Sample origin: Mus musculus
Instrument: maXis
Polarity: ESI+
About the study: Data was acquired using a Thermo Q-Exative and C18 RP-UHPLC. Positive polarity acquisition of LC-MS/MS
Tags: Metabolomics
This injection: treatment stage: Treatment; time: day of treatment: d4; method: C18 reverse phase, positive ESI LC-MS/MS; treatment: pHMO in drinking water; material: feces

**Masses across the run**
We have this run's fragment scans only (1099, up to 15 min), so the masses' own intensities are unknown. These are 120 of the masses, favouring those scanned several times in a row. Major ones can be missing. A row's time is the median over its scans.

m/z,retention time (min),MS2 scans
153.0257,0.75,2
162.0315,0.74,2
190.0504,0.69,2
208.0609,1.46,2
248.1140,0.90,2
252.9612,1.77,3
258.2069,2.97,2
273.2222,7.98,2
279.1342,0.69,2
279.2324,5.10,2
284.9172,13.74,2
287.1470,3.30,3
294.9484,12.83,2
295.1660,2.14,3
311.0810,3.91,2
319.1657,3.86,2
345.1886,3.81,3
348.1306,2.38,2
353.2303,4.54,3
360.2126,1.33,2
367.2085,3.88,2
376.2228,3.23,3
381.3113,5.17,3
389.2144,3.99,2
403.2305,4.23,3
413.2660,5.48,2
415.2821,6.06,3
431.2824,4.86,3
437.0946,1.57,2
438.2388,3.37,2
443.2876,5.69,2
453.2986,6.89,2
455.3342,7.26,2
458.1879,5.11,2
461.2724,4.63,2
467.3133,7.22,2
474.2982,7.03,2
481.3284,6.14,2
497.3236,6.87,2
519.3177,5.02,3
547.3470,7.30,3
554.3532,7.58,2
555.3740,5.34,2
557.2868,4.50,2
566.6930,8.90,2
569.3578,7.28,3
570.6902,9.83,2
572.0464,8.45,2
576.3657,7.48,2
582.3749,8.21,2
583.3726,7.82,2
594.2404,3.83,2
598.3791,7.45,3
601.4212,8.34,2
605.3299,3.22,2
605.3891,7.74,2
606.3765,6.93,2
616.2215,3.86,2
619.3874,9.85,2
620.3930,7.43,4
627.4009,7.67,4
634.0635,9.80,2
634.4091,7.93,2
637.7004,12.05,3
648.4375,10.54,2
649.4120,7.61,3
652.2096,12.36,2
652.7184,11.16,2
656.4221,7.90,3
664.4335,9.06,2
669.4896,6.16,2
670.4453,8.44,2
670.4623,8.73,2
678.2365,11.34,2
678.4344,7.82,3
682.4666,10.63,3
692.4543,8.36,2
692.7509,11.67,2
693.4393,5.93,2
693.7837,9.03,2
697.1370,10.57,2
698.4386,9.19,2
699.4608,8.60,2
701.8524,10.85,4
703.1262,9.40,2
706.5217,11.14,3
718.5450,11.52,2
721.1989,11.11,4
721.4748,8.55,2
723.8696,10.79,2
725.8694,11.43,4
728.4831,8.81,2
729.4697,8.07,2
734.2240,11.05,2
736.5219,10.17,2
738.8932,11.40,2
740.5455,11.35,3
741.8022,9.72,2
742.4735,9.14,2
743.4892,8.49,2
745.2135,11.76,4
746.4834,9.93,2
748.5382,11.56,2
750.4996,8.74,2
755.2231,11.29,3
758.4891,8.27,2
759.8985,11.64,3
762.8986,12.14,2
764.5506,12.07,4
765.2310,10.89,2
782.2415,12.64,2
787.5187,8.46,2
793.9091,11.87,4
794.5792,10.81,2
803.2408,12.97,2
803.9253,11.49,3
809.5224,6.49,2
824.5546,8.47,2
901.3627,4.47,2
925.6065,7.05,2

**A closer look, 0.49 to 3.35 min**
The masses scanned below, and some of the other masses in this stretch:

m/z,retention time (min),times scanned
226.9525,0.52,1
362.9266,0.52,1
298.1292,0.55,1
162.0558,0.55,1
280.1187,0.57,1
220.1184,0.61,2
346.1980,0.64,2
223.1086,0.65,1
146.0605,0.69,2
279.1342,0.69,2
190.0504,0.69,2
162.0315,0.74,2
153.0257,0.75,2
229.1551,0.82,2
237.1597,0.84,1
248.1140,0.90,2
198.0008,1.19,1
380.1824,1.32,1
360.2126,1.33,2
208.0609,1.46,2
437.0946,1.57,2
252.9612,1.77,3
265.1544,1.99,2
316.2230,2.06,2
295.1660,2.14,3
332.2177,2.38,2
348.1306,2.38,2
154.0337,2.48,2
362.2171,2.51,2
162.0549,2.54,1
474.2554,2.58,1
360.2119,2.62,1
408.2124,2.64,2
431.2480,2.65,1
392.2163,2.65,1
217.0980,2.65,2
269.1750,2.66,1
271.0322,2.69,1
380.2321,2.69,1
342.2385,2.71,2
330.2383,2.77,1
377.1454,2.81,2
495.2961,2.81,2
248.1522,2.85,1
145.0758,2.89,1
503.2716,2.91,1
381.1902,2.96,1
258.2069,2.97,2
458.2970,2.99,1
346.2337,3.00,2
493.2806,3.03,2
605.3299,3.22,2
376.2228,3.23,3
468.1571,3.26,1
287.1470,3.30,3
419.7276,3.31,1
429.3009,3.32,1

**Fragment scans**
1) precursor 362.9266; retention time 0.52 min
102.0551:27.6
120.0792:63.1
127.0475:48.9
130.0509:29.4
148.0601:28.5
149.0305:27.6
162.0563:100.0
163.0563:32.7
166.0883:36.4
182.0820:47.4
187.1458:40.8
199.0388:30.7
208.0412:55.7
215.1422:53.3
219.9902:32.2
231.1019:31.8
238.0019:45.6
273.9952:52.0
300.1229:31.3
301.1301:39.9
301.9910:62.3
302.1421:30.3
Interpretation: By mass alone: 102.0551 C4H8NO2+.

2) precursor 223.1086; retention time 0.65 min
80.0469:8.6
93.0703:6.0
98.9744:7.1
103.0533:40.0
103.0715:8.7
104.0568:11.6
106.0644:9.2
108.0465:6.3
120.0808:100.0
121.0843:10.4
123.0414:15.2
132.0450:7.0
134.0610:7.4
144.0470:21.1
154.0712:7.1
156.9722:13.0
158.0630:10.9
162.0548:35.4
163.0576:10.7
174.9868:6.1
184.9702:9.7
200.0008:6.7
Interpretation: Ion C11H15N2O3+, likely [M+H]+ of C11H14N2O3; structure open. Estimated probability 0.81. Class: Carboxylic acids and derivatives.
Peak assignments:
m/z 162.0548 C9H8NO2+
m/z 134.0610 C8H8NO+
m/z 132.0450 C8H6NO+
m/z 120.0808 C8H10N+
m/z 106.0644 C7H8N+
m/z 103.0533 C8H7+
m/z 93.0703 C7H9+
Chance of each structure for C11H14N2O3 [M+H]+:
2-acetamido-N-hydroxy-3-phenylpropanamide, CC(=O)NC(Cc1ccccc1)C(=O)NO: 0.04
2-(methylcarbamoylamino)-3-phenylpropanoic acid, CNC(=O)NC(Cc1ccccc1)C(=O)O: 0.03
Glycyl-phenylalanine, NCC(=O)NC(Cc1ccccc1)C(=O)O: 0.03
other: 0.90

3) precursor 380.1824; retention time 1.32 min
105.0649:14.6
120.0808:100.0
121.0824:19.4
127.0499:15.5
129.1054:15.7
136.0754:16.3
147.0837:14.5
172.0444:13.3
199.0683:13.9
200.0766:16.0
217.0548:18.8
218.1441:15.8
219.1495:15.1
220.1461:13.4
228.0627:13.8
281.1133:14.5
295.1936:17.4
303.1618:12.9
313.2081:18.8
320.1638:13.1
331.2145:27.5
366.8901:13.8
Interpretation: By mass alone: 120.0808 C8H10N+, 105.0649 C3H9N2O2+. Commonly read as 120.0808 (phenylalanine immonium), though other structures fit.

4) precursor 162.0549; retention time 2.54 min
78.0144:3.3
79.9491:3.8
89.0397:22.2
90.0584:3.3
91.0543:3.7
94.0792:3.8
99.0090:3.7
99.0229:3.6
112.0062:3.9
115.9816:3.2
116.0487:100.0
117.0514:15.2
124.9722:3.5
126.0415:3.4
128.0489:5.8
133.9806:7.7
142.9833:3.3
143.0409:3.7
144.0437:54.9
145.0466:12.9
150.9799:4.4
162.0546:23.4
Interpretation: Ion C9H8NO2+, likely [M+H]+ of C9H7NO2; structure open. Estimated probability 0.93. Class: Quinolines and derivatives. A better scan would help confirm this.
Peak assignments:
m/z 162.0546 precursor
m/z 144.0437 C9H6NO+
m/z 116.0487 C8H6N+
m/z 89.0397 C7H5+
Chance of each structure for C9H7NO2 [M+H]+:
2,8-Quinolinediol, O=c1ccc2cccc(O)c2[nH]1: 0.12
quinoline-2,6-diol, Oc1ccc2nc(O)ccc2c1: 0.04
Quinoline-4,8-diol, Oc1ccnc2c(O)cccc12: 0.04
other: 0.80

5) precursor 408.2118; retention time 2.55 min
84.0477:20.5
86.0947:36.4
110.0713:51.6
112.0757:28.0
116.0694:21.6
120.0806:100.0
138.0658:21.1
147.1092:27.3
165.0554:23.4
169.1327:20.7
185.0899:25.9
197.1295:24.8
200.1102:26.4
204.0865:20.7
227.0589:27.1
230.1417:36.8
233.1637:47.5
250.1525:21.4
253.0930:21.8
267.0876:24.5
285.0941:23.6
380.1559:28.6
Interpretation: Ion C20H30N3O6+, likely [M+H]+ of C20H29N3O6; structure open. A better scan would help confirm this. Estimated probability 0.90.
Peak assignments:
m/z 267.0876 C13H15O6+
m/z 233.1637 C14H21N2O+
m/z 204.0865 C8H14NO5+
m/z 197.1295 C10H17N2O2+
m/z 169.1327 C9H17N2O+
m/z 165.0554 C9H9O3+
m/z 138.0658 C6H8N3O+
m/z 120.0806 C8H10N+
m/z 116.0694 C5H10NO2+
m/z 112.0757 C6H10NO+
m/z 110.0713 C5H8N3+
Chance of each structure for C20H29N3O6 [M+H]+:
Leu-Phe-Glu, CC(C)CC(N)C(=O)NC(Cc1ccccc1)C(=O)NC(CCC(=O)O)C(=O)O: 0.06
Phe-Leu-Glu, CC(C)CC(NC(=O)C(N)Cc1ccccc1)C(=O)NC(CCC(=O)O)C(=O)O: 0.05
other: 0.89

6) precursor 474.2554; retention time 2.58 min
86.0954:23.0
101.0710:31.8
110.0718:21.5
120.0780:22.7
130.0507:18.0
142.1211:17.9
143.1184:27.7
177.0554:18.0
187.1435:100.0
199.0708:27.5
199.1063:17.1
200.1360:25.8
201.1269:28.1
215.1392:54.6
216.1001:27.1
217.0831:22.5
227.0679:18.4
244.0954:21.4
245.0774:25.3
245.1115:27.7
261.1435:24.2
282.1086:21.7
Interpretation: By mass alone: 101.0710 C4H9N2O+, 86.0954 C5H12N+. Commonly read as 86.0954 (leucine or isoleucine immonium), though other structures fit.

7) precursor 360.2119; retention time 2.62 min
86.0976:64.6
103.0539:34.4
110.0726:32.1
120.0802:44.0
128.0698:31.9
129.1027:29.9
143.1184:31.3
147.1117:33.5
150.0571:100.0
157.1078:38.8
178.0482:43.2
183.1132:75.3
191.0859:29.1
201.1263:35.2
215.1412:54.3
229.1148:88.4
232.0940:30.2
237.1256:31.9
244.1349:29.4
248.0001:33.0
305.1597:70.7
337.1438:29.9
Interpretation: Ion C16H30N3O6+, likely [M+H]+ of C16H29N3O6; structure open. A better scan would help confirm this. Estimated probability 0.80.
Peak assignments:
m/z 244.1349 C15H18NO2+
m/z 201.1263 C14H17O+
m/z 191.0859 C15H11+
m/z 183.1132 C9H15N2O2+
m/z 147.1117 C6H15N2O2+
m/z 143.1184 C7H15N2O+
m/z 129.1027 C6H13N2O+
m/z 128.0698 C6H10NO2+
m/z 120.0802 C8H10N+
m/z 103.0539 C8H7+
m/z 86.0976 C5H12N+

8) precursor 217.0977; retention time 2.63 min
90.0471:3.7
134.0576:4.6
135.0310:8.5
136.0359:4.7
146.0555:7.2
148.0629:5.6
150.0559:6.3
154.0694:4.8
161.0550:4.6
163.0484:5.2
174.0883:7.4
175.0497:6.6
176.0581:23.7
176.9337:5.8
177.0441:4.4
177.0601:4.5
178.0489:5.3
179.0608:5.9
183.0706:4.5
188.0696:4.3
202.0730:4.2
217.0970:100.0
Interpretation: Ion C12H13N2O2+, likely [M+H]+ of C12H12N2O2; structure open.

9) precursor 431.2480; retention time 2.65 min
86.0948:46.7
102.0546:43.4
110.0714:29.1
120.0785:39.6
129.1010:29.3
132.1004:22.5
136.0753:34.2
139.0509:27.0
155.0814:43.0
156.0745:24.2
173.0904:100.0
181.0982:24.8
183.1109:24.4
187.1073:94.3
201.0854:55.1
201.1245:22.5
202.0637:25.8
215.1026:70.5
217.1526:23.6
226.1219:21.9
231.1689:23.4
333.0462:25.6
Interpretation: By mass alone: 102.0546 C4H8NO2+.

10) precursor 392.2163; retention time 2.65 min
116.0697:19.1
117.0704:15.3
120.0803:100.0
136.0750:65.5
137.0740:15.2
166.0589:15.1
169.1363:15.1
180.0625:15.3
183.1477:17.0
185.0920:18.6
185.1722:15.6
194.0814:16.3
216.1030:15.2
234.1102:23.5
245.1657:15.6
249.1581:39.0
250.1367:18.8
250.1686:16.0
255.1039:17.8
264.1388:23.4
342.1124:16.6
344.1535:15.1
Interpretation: By mass alone: 117.0704 C9H9+, 116.0697 C5H10NO2+.

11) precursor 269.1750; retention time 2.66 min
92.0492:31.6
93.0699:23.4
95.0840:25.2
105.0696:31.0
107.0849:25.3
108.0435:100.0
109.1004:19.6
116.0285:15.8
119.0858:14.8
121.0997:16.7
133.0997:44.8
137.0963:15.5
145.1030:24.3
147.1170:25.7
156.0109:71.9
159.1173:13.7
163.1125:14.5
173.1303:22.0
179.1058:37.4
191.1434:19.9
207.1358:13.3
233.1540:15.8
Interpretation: Ion formula probably C15H25O4+.

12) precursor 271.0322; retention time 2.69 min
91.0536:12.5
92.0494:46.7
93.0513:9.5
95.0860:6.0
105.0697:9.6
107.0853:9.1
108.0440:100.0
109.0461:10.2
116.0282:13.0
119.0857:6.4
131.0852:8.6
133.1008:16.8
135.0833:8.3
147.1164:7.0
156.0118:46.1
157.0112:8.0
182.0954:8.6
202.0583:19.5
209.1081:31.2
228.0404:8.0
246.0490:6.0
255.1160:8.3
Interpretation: Likely sulfamethizole, Cc1nnc(NS(=O)(=O)c2ccc(N)cc2)s1 (C9H10N4O2S2, [M+H]+). Estimated probability 0.79. Class: Benzene and substituted derivatives.
Peak assignments:
m/z 156.0118 C6H6NO2S+ (*S(=O)(=O)c1ccc(N)cc1)
m/z 116.0282 C3H6N3S+
m/z 108.0440 C6H6NO+
m/z 95.0860 C7H11+
m/z 92.0494 C6H6N+ (*c1ccc(N)cc1)
m/z 91.0536 C7H7+
Chance of each structure for C9H10N4O2S2 [M+H]+:
sulfamethizole, Cc1nnc(NS(=O)(=O)c2ccc(N)cc2)s1: 0.79
Cc1nsc(NS(=O)(=O)c2ccc(N)cc2)n1: 0.03
other: 0.18

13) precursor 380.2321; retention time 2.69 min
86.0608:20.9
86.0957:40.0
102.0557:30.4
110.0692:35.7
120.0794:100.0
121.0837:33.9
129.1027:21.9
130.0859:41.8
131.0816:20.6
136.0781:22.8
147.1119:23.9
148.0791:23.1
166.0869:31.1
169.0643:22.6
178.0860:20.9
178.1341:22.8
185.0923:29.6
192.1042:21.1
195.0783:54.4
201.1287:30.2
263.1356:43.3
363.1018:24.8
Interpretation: By mass alone: 147.1119 C6H15N2O2+, 102.0557 C4H8NO2+, 86.0957 C5H12N+, 86.0608 C4H8NO+. Commonly read as 86.0957 (leucine or isoleucine immonium), though other structures fit.

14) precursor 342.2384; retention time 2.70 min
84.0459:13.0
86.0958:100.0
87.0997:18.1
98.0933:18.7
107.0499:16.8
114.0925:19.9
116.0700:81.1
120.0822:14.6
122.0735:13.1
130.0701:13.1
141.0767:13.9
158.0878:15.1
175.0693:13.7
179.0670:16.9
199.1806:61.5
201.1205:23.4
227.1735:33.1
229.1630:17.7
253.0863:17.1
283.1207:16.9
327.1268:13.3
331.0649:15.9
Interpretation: Ion formula probably C17H32N3O4+. Estimated probability 0.58.
Peak assignments:
m/z 227.1735 C12H23N2O2+
m/z 199.1806 C11H23N2O+
m/z 116.0700 C5H10NO2+
m/z 114.0925 C6H12NO+
m/z 107.0499 C7H7O+
m/z 86.0958 C5H12N+
Chance of each structure for C17H31N3O4 [M+H]+:
Leu-Ile-Pro, CCC(C)C(NC(=O)C(N)CC(C)C)C(=O)N1CCCC1C(=O)O: 0.15
Leu-Leu-Pro, CC(C)CC(N)C(=O)NC(CC(C)C)C(=O)N1CCCC1C(=O)O: 0.13
Ile-Ile-Pro, CCC(C)C(N)C(=O)NC(C(=O)N1CCCC1C(=O)O)C(C)CC: 0.12
Ile-Leu-Pro, CCC(C)C(N)C(=O)NC(CC(C)C)C(=O)N1CCCC1C(=O)O: 0.11
other: 0.49

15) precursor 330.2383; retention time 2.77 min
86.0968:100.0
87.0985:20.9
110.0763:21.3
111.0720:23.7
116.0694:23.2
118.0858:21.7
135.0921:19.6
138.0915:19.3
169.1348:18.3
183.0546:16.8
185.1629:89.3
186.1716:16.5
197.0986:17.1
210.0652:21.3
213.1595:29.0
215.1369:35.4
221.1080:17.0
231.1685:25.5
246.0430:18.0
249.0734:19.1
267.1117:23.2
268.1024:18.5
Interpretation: Ion formula probably C16H32N3O4+.

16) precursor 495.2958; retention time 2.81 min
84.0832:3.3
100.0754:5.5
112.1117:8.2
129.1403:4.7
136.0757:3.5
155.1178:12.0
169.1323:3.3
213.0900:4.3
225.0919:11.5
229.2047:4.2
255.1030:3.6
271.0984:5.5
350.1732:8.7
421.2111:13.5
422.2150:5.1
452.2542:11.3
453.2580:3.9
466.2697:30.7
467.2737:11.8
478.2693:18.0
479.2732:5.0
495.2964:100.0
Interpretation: Ion C28H39N4O4+, likely [M+H]+ of C28H38N4O4; structure open. Estimated probability 0.74.
Peak assignments:
m/z 495.2964 precursor
m/z 478.2693 C28H36N3O4+
m/z 466.2697 C27H36N3O4+
m/z 452.2542 C26H34N3O4+
m/z 421.2111 C25H29N2O4+
m/z 350.1732 C22H24NO3+
m/z 255.1030 C16H15O3+
m/z 225.0919 C15H13O2+
m/z 213.0900 C14H13O2+
m/z 169.1323 C9H17N2O+
m/z 155.1178 C8H15N2O+
m/z 136.0757 C8H10NO+
m/z 112.1117 C7H14N+
m/z 100.0754 C5H10NO+
Chance of each structure for C28H38N4O4 [M+H]+:
O=C1CC2NCCCNCCCCN(CCCN1)C(=O)CCc1ccc(O)c(c1)Oc1ccc2cc1 (in silico): 0.17
other: 0.83

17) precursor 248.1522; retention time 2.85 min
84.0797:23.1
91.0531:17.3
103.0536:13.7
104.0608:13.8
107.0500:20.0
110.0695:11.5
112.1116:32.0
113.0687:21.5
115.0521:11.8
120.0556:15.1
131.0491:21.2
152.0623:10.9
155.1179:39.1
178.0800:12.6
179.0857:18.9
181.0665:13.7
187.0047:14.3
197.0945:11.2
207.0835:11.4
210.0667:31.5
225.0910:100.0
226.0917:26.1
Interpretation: By mass alone: 112.1116 C7H14N+, 84.0797 C5H10N+. Commonly read as 84.0797 (lysine or pipecolate immonium), though other structures fit.

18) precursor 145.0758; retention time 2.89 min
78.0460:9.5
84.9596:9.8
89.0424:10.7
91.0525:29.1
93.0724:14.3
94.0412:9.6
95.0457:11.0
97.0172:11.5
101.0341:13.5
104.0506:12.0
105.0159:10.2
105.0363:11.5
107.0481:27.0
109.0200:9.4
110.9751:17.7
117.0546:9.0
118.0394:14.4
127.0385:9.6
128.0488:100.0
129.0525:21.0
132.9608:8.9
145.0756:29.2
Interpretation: Ion C9H9N2+, likely [M+H]+ of C9H8N2; structure open. Some main peaks are unassigned, so the spectrum may be mixed.

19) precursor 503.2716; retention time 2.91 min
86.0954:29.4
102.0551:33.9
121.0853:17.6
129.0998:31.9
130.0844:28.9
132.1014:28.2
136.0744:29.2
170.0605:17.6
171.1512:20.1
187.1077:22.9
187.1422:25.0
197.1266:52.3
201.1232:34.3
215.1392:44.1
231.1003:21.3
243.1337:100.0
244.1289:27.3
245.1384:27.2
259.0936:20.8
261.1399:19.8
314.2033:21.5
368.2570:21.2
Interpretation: Ion formula probably C22H39N4O9+. Estimated probability 0.56.
Peak assignments:
m/z 368.2570 C19H34N3O4+
m/z 261.1399 C18H17N2+
m/z 259.0936 C10H15N2O6+
m/z 244.1289 C10H18N3O4+
m/z 243.1337 C11H19N2O4+
m/z 215.1392 C10H19N2O3+
m/z 201.1232 C9H17N2O3+
m/z 187.1077 C8H15N2O3+
m/z 170.0605 C11H8NO+
m/z 132.1014 C6H14NO2+
m/z 121.0853 C5H13O3+
m/z 102.0551 C4H8NO2+
m/z 86.0954 C5H12N+
Chance of each structure for C22H38N4O9 [M+H]+:
CC(C)CC(N)C(=O)NC(CCC(=O)O)C(=O)NC(CCC(=O)O)C(=O)NC(CC(C)C)C(=O)O: 0.32
other: 0.68

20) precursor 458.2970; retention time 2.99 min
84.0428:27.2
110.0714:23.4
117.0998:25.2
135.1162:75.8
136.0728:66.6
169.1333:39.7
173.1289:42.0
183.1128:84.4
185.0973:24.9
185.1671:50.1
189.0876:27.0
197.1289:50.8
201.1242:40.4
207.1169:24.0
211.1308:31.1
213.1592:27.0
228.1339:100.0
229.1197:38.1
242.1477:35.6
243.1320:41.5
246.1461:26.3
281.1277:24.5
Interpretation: Not annotated.

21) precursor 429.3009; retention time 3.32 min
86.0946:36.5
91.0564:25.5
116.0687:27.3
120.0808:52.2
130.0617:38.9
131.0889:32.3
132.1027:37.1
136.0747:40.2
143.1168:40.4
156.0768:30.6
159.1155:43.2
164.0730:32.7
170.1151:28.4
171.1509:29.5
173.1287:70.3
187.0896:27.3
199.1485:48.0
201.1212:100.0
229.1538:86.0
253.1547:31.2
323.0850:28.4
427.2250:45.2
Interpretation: By mass alone: 132.1027 C6H14NO2+, 120.0808 C8H10N+. Commonly read as 120.0808 (phenylalanine immonium), though other structures fit.

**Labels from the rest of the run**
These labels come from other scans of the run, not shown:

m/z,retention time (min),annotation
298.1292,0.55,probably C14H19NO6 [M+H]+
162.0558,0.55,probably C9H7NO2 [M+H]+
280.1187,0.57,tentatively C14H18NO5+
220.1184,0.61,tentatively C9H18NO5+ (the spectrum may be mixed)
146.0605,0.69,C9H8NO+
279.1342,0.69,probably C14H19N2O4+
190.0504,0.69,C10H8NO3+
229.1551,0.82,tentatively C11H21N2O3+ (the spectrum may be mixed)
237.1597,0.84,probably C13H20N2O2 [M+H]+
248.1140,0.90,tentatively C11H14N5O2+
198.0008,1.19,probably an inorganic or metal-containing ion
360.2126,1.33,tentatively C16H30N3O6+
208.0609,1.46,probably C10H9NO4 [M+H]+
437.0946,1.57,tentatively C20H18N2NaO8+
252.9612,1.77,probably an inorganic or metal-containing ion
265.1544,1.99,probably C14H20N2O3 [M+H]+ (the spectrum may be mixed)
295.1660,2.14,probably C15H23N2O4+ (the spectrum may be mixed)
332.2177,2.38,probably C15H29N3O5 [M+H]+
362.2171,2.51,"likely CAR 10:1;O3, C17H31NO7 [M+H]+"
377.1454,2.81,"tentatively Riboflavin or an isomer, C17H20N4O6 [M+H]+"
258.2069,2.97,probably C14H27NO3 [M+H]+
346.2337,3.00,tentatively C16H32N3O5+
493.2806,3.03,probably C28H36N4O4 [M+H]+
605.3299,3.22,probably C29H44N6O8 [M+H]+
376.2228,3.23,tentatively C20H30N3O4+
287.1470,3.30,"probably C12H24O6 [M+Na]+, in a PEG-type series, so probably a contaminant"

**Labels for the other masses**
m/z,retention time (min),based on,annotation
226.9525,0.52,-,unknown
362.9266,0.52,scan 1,unknown
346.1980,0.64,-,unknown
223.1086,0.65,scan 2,probably C11H14N2O3 [M+H]+
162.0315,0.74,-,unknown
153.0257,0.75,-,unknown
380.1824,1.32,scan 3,unknown
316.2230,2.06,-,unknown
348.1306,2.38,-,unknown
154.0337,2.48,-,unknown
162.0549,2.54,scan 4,probably C9H7NO2 [M+H]+
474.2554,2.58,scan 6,unknown
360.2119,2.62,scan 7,probably C16H29N3O6 [M+H]+
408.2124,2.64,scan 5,probably C20H29N3O6 [M+H]+
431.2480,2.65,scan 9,unknown
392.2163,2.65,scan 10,unknown
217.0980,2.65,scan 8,probably C12H12N2O2 [M+H]+
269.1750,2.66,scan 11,tentatively C15H25O4+
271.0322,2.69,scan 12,"likely sulfamethizole, C9H10N4O2S2 [M+H]+, often an added standard"
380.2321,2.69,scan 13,unknown
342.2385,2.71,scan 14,tentatively C17H32N3O4+
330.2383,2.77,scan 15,tentatively C16H32N3O4+
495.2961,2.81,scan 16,probably C28H38N4O4 [M+H]+
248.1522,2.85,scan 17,unknown
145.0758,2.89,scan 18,probably C9H8N2 [M+H]+ (the spectrum may be mixed)
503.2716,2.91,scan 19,tentatively C22H39N4O9+
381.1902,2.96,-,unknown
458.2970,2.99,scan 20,unknown
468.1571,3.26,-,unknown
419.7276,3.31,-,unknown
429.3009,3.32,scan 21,unknown